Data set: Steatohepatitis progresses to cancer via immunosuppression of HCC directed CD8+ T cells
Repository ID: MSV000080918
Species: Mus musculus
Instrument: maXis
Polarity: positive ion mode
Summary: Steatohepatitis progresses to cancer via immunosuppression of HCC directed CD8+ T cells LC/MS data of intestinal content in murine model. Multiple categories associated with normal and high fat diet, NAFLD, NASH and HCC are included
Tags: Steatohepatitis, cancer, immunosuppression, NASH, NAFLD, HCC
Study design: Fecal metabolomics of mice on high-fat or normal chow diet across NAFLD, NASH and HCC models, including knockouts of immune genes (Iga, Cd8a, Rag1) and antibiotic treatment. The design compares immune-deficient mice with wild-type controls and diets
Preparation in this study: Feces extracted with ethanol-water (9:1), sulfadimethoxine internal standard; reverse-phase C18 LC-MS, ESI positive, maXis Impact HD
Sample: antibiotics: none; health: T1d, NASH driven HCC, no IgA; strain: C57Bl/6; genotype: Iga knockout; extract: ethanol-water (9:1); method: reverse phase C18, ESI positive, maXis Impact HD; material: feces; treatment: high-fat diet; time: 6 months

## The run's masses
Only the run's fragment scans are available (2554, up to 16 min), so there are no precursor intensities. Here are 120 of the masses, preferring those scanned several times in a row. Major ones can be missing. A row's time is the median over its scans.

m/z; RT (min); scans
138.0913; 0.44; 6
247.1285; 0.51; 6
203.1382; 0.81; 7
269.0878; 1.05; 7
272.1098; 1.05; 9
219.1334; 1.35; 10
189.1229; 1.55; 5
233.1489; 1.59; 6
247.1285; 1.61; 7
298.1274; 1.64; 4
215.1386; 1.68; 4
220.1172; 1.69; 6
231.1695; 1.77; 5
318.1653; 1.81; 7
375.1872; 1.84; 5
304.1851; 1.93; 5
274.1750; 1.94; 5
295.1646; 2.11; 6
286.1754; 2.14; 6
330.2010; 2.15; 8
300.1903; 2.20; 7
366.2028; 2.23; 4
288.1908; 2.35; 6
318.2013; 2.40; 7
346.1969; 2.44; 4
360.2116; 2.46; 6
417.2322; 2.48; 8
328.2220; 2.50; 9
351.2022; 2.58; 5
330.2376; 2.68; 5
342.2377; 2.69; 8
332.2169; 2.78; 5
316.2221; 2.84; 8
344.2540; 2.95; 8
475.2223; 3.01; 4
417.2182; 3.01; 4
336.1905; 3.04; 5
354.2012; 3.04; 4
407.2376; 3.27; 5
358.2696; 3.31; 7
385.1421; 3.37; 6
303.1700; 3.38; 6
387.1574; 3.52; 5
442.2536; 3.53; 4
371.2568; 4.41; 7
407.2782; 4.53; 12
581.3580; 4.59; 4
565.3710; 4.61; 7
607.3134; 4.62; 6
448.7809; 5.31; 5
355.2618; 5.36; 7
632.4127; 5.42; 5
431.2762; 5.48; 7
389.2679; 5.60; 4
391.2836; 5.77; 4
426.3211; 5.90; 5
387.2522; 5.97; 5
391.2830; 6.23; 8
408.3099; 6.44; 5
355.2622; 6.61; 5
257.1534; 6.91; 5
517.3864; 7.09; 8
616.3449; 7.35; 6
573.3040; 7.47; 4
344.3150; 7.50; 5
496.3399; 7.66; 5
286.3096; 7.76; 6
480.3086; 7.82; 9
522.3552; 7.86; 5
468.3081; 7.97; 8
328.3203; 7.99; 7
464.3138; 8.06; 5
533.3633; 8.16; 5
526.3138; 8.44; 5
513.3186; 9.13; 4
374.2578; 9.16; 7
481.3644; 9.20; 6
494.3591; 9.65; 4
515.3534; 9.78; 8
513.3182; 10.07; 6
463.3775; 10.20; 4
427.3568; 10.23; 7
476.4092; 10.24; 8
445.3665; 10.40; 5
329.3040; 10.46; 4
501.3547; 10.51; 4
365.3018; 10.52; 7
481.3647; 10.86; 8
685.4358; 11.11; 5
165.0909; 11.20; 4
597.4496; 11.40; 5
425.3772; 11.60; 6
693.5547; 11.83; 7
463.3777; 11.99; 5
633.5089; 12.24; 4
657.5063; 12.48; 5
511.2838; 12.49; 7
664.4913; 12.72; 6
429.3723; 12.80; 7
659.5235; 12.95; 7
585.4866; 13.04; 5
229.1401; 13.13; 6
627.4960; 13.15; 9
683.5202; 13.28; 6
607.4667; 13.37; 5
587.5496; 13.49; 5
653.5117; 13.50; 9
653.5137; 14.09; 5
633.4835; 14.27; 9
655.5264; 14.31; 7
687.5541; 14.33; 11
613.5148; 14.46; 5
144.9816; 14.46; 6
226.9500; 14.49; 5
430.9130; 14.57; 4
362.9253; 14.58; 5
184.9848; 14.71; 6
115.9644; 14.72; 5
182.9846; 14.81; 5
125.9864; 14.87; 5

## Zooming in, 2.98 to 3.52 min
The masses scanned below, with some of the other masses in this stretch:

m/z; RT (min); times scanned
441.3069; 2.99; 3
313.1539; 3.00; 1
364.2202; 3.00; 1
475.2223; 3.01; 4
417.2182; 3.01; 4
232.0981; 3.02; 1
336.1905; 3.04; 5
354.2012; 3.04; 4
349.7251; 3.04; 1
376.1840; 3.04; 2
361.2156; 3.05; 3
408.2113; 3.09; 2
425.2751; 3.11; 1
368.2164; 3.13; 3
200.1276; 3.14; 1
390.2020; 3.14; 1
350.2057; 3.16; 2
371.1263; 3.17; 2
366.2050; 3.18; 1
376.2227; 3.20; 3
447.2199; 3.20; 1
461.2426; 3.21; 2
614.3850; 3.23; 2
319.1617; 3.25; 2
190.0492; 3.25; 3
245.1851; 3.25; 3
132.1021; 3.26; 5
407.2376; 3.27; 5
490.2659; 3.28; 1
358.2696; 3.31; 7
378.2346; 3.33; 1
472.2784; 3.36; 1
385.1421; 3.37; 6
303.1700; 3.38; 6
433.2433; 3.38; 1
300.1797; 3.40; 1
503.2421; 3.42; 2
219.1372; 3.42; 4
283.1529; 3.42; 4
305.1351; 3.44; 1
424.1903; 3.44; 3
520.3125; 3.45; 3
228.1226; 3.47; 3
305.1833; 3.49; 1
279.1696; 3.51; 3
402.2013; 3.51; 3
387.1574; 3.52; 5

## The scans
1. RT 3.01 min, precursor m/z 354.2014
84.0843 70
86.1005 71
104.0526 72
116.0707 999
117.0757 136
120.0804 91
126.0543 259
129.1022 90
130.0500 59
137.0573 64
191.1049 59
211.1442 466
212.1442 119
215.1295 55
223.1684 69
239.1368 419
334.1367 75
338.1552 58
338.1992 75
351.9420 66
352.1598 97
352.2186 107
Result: C17H28N3O5+; most likely C17H27N3O5 as [M+H]+. No structure assigned. Likely class: Carboxylic acids and derivatives.
Peaks: 116.0707: C5H10NO2+ | 120.0804: C8H10N+ | 126.0543: C6H8NO2+ | 129.1022: C6H13N2O+ | 130.0500: C5H8NO3+ | 211.1442: C11H19N2O2+ | 212.1442: C15H18N+ | 223.1684: C14H23O2+
Structure candidates for C17H27N3O5 [M+H]+, most likely first: CCC(C)C(NC(=O)C1CCCN1C=O)C(=O)N1CCCC1C(=O)O (in silico), p=12% | CC(C)CC(NC(=O)C1CCCN1C=O)C(=O)N1CCCC1C(=O)O (in silico), p=6% | other, p=82%

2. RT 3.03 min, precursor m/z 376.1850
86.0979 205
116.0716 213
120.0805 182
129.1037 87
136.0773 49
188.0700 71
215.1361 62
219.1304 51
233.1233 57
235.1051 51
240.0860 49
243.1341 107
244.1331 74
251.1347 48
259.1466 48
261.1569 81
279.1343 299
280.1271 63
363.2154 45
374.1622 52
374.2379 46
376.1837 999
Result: Elutes with scan 1, and together they fit one molecule, C17H27N3O5, as [M+H]+ there and [M+Na]+ here. Without that clue: Low-mass fragments fit 120.0805 C8H10N+, 116.0716 C5H10NO2+. Formula: undetermined. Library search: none.

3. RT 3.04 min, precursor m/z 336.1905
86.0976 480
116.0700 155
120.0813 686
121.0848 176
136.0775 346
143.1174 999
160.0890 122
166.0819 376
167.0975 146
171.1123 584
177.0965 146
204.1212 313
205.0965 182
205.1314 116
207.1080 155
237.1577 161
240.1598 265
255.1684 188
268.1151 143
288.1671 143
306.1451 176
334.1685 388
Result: C17H26N3O4+; most likely C17H25N3O4 as [M+H]+. No structure assigned.

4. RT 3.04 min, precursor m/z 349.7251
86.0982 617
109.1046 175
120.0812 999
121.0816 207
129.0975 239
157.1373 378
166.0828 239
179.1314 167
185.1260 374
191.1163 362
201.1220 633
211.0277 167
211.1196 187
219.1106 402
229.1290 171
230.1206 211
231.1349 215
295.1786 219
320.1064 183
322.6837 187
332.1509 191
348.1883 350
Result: Low-mass fragments fit 120.0812 C8H10N+. Formula: undetermined. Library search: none.

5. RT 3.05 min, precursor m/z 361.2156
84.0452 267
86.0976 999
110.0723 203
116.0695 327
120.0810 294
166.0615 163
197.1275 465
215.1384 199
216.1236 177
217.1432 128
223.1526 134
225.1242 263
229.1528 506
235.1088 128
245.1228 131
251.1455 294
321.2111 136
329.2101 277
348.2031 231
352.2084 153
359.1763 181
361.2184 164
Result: Low-mass fragments fit 120.0810 C8H10N+, 84.0452 C4H6NO+. Formula: undetermined. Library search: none.

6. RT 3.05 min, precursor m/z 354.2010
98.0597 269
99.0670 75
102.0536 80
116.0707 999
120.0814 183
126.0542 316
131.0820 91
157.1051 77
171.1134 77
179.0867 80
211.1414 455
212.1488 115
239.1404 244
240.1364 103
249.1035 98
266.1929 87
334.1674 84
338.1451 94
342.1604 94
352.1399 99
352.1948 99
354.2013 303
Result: C17H28N3O5+; most likely C17H27N3O5 as [M+H]+. No structure assigned. A better scan would help confirm this.
Peaks: 98.0597: C5H8NO+ | 116.0707: C5H10NO2+ | 120.0814: C8H10N+ | 126.0542: C6H8NO2+ | 131.0820: C5H11N2O2+ | 171.1134: C8H15N2O2+ | 239.1404: C12H19N2O3+ | 240.1364: C13H20O4+• | 354.2013: C17H28N3O5+ (precursor)

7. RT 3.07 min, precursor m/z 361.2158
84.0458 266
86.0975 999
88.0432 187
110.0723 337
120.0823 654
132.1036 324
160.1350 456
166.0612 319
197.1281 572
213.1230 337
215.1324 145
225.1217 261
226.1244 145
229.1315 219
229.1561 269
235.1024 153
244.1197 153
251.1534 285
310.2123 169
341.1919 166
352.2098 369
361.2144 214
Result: Formula: undetermined. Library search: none.

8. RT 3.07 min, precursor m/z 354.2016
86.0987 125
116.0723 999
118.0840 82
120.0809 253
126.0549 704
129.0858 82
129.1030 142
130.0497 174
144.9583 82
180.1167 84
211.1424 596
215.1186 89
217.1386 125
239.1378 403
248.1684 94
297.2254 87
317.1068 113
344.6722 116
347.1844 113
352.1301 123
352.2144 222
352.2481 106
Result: Best ion formula, uncertain: C17H28N3O5+.

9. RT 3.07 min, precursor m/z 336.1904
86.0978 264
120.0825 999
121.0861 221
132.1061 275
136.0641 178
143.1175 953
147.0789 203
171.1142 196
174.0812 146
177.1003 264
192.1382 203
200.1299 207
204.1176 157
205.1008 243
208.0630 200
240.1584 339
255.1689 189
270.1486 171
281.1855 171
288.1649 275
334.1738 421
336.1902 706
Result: Composition C17H26N3O4+; not identified further. A better scan would help confirm this.

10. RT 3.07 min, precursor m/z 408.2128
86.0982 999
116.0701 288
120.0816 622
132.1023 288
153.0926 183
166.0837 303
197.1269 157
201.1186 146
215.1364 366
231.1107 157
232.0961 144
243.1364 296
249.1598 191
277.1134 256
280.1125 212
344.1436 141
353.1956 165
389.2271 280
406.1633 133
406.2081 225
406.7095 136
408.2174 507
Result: Low-mass fragments fit 132.1023 C6H14NO2+, 120.0816 C8H10N+, 116.0701 C5H10NO2+. Formula: undetermined. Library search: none.

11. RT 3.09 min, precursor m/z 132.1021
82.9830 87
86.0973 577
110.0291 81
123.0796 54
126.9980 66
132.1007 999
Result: Composition C6H14NO2+; not identified further. May be an in-source fragment.
Peaks: 86.0973: C5H12N+ (CH2O2 lost) | 132.1007: C6H14NO2+ (precursor)

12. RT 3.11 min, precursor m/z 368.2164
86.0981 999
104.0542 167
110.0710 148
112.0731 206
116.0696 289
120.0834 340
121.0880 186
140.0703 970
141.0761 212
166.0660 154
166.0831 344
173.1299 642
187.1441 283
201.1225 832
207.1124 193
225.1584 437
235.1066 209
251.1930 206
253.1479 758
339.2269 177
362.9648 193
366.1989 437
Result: Best ion formula, uncertain: C18H30N3O5+. A better scan would help confirm this.

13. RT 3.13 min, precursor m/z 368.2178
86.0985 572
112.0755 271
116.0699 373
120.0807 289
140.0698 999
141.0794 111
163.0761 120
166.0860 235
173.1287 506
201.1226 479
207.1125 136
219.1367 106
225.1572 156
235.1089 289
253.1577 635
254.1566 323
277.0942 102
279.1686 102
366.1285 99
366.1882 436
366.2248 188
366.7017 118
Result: C18H30N3O5+; most likely C18H29N3O5 as [M+H]+. No structure assigned. Likely class: Polypeptides.
Peaks: 112.0755: C6H10NO+ | 116.0699: C5H10NO2+ | 120.0807: C8H10N+ | 140.0698: C7H10NO2+ | 163.0761: C10H11O2+ | 166.0860: C9H12NO2+ | 173.1287: C8H17N2O2+ | 201.1226: C9H17N2O3+ | 207.1125: C11H15N2O2+ | 235.1089: C12H15N2O3+ | 253.1577: C16H19N3+•
Structure candidates for C18H29N3O5 [M+H]+, most likely first: CCC(C)C(NC(=O)C1CCCN1C(C)=O)C(=O)N1CCCC1C(=O)O (in silico), p=9% | CC(=O)N1CCCC1C(=O)NC(CC(C)C)C(=O)N1CCCC1C(=O)O (in silico), p=8% | other, p=83%

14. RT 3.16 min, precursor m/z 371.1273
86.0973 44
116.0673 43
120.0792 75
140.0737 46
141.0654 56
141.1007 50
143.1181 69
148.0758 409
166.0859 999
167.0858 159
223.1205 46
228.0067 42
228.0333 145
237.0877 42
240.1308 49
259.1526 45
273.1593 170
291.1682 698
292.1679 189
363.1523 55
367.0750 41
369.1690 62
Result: Low-mass fragments fit 143.1181 C7H15N2O+, 141.0654 C6H9N2O2+. Formula: undetermined. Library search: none.

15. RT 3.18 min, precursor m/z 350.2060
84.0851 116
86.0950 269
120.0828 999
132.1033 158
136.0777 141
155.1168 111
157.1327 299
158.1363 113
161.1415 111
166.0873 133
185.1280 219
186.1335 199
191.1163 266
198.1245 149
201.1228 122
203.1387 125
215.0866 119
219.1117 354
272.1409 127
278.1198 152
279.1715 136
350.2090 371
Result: Best ion formula, uncertain: C18H28N3O4+.

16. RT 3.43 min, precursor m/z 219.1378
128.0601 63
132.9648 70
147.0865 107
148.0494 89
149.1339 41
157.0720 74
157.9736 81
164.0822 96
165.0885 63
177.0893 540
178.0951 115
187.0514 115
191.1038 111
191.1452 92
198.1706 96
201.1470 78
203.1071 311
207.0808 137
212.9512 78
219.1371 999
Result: Composition C14H19O2+; not identified further. A better scan would help confirm this.

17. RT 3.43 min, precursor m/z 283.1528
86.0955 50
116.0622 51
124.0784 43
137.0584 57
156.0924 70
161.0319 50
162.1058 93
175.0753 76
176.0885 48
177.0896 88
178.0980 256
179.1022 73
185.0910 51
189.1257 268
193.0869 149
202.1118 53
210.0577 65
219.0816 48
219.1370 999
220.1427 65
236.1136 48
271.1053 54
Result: C15H23O5+; most likely C15H22O5 as [M+H]+. No structure assigned.
Peaks: 178.0980: C11H14O2+• | 193.0869: C11H13O3+ (C4H10O2 lost) | 219.1370: C14H19O2+ (CH2O2 + H2O lost)
Structure candidates for C15H22O5 [M+H]+, most likely first: artemisinin, CC1CCC2C(C)C(=O)OC3OC4(C)CCC1C32OO4, p=35% | other, p=65%

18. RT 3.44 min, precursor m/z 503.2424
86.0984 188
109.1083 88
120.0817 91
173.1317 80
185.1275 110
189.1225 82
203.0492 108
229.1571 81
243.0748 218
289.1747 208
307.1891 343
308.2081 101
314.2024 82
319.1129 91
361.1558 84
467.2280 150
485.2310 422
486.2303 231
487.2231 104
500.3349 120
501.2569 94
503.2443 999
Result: Low-mass fragments fit 120.0817 C8H10N+. Formula: undetermined. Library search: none.

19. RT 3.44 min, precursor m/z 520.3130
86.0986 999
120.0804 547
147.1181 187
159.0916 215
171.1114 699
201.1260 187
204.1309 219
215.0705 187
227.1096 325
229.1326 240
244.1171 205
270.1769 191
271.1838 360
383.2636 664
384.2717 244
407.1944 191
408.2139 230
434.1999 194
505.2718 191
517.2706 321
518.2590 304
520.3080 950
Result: Low-mass fragments fit 159.0916 C10H11N2+, 120.0804 C8H10N+. Formula: undetermined. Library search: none.

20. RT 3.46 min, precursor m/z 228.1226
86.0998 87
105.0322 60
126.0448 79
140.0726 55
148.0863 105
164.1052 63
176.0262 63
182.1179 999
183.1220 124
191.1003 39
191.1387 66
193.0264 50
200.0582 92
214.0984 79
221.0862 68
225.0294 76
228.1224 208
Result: Composition C11H18NO4+; not identified further.
Peaks: 182.1179: C10H16NO2+ (CH2O2 lost) | 228.1224: C11H18NO4+ (precursor)

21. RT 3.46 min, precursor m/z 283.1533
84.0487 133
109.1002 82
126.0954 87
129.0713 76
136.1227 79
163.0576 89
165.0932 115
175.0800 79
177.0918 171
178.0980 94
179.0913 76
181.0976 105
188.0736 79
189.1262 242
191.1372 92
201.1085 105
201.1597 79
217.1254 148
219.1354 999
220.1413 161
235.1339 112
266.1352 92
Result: Best ion formula, uncertain: C15H23O5+. Much of the strong signal is not assigned to this ion.

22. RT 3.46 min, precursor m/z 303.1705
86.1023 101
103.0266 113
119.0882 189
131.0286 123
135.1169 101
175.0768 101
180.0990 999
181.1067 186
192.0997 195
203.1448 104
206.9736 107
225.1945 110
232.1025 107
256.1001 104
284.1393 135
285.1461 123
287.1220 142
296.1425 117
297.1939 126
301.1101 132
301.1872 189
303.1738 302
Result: Best ion formula, uncertain: C17H23N2O3+. A better scan would help confirm this. Much of the strong signal is not assigned to this ion.

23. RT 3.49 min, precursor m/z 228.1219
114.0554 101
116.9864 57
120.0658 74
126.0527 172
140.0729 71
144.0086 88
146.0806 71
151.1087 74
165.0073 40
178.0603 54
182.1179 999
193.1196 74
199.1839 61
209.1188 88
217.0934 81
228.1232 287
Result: C11H18NO4+; most likely C11H17NO4 as [M+H]+. No structure assigned. Likely class: Carboxylic acids and derivatives. A better scan would help confirm this.
Peaks: 114.0554: C5H8NO2+ | 120.0658: C4H10NO3+ | 146.0806: C6H12NO3+ (C5H6O lost) | 182.1179: C10H16NO2+ (CH2O2 lost) | 228.1232: C11H18NO4+ (precursor)
Structure candidates for C11H17NO4 [M+H]+, most likely first: 2-(2,6-dioxopiperidin-1-yl)-4-methylpentanoic acid, CC(C)CC(C(=O)O)N1C(=O)CCCC1=O, p=12% | 2-(2,6-dioxopiperidin-1-yl)-3-methylpentanoic acid, CCC(C)C(C(=O)O)N1C(=O)CCCC1=O, p=11% | 2-(2,6-dioxopiperidin-1-yl)hexanoic acid, CCCCC(C(=O)O)N1C(=O)CCCC1=O, p=6% | other, p=71%

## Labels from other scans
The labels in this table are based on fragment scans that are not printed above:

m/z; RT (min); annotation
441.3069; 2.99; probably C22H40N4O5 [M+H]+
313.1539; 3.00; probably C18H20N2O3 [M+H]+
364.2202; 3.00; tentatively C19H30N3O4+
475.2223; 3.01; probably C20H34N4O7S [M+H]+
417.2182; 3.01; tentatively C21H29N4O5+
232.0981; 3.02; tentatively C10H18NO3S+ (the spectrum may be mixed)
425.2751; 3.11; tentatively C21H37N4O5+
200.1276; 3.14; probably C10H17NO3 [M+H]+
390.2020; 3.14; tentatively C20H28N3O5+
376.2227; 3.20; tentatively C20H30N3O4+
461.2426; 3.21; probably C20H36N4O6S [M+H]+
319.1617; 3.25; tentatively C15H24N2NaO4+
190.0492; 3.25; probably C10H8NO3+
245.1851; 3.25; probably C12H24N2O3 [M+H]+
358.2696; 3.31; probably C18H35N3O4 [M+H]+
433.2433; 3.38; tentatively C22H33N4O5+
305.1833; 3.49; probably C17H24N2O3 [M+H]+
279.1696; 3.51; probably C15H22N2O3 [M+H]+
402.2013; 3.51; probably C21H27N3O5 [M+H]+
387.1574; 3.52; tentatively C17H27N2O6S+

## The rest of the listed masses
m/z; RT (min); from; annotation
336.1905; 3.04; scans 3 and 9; probably C17H25N3O4 [M+H]+
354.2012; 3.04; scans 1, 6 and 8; probably C17H27N3O5 [M+H]+
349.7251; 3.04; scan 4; not assigned
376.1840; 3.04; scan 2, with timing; probably [M+Na]+ of the molecule that gives 354.2012 (C17H27N3O5)
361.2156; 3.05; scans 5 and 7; not assigned
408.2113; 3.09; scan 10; not assigned
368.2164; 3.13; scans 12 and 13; probably C18H29N3O5 [M+H]+
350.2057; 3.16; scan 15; tentatively C18H28N3O4+
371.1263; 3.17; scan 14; not assigned
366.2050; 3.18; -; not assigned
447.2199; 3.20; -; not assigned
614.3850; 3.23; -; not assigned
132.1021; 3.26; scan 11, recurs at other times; C6H14NO2+ (perhaps background, or a peak's tail)
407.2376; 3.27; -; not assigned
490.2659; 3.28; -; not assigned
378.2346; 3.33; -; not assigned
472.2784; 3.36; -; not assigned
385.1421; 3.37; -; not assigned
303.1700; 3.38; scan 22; tentatively C17H23N2O3+ (the spectrum may be mixed)
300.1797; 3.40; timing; probably [M+NH4]+ of the molecule that gives 283.1529 (C15H22O5)
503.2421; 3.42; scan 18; not assigned
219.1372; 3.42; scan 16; probably C14H19O2+
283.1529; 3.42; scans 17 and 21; probably C15H22O5 [M+H]+
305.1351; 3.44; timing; probably [M+Na]+ of the molecule that gives 283.1529 (C15H22O5)
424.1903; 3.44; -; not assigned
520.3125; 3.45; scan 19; not assigned
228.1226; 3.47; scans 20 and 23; probably C11H17NO4 [M+H]+

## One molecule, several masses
- At 3.04 min, 2 masses probably come from one molecule, C17H27N3O5: 354.2012 [M+H]+ and 376.1840 [M+Na]+.
- At 3.42 min, 3 masses probably come from one molecule, C15H22O5: 283.1529 [M+H]+, 305.1351 [M+Na]+ and 300.1797 [M+NH4]+.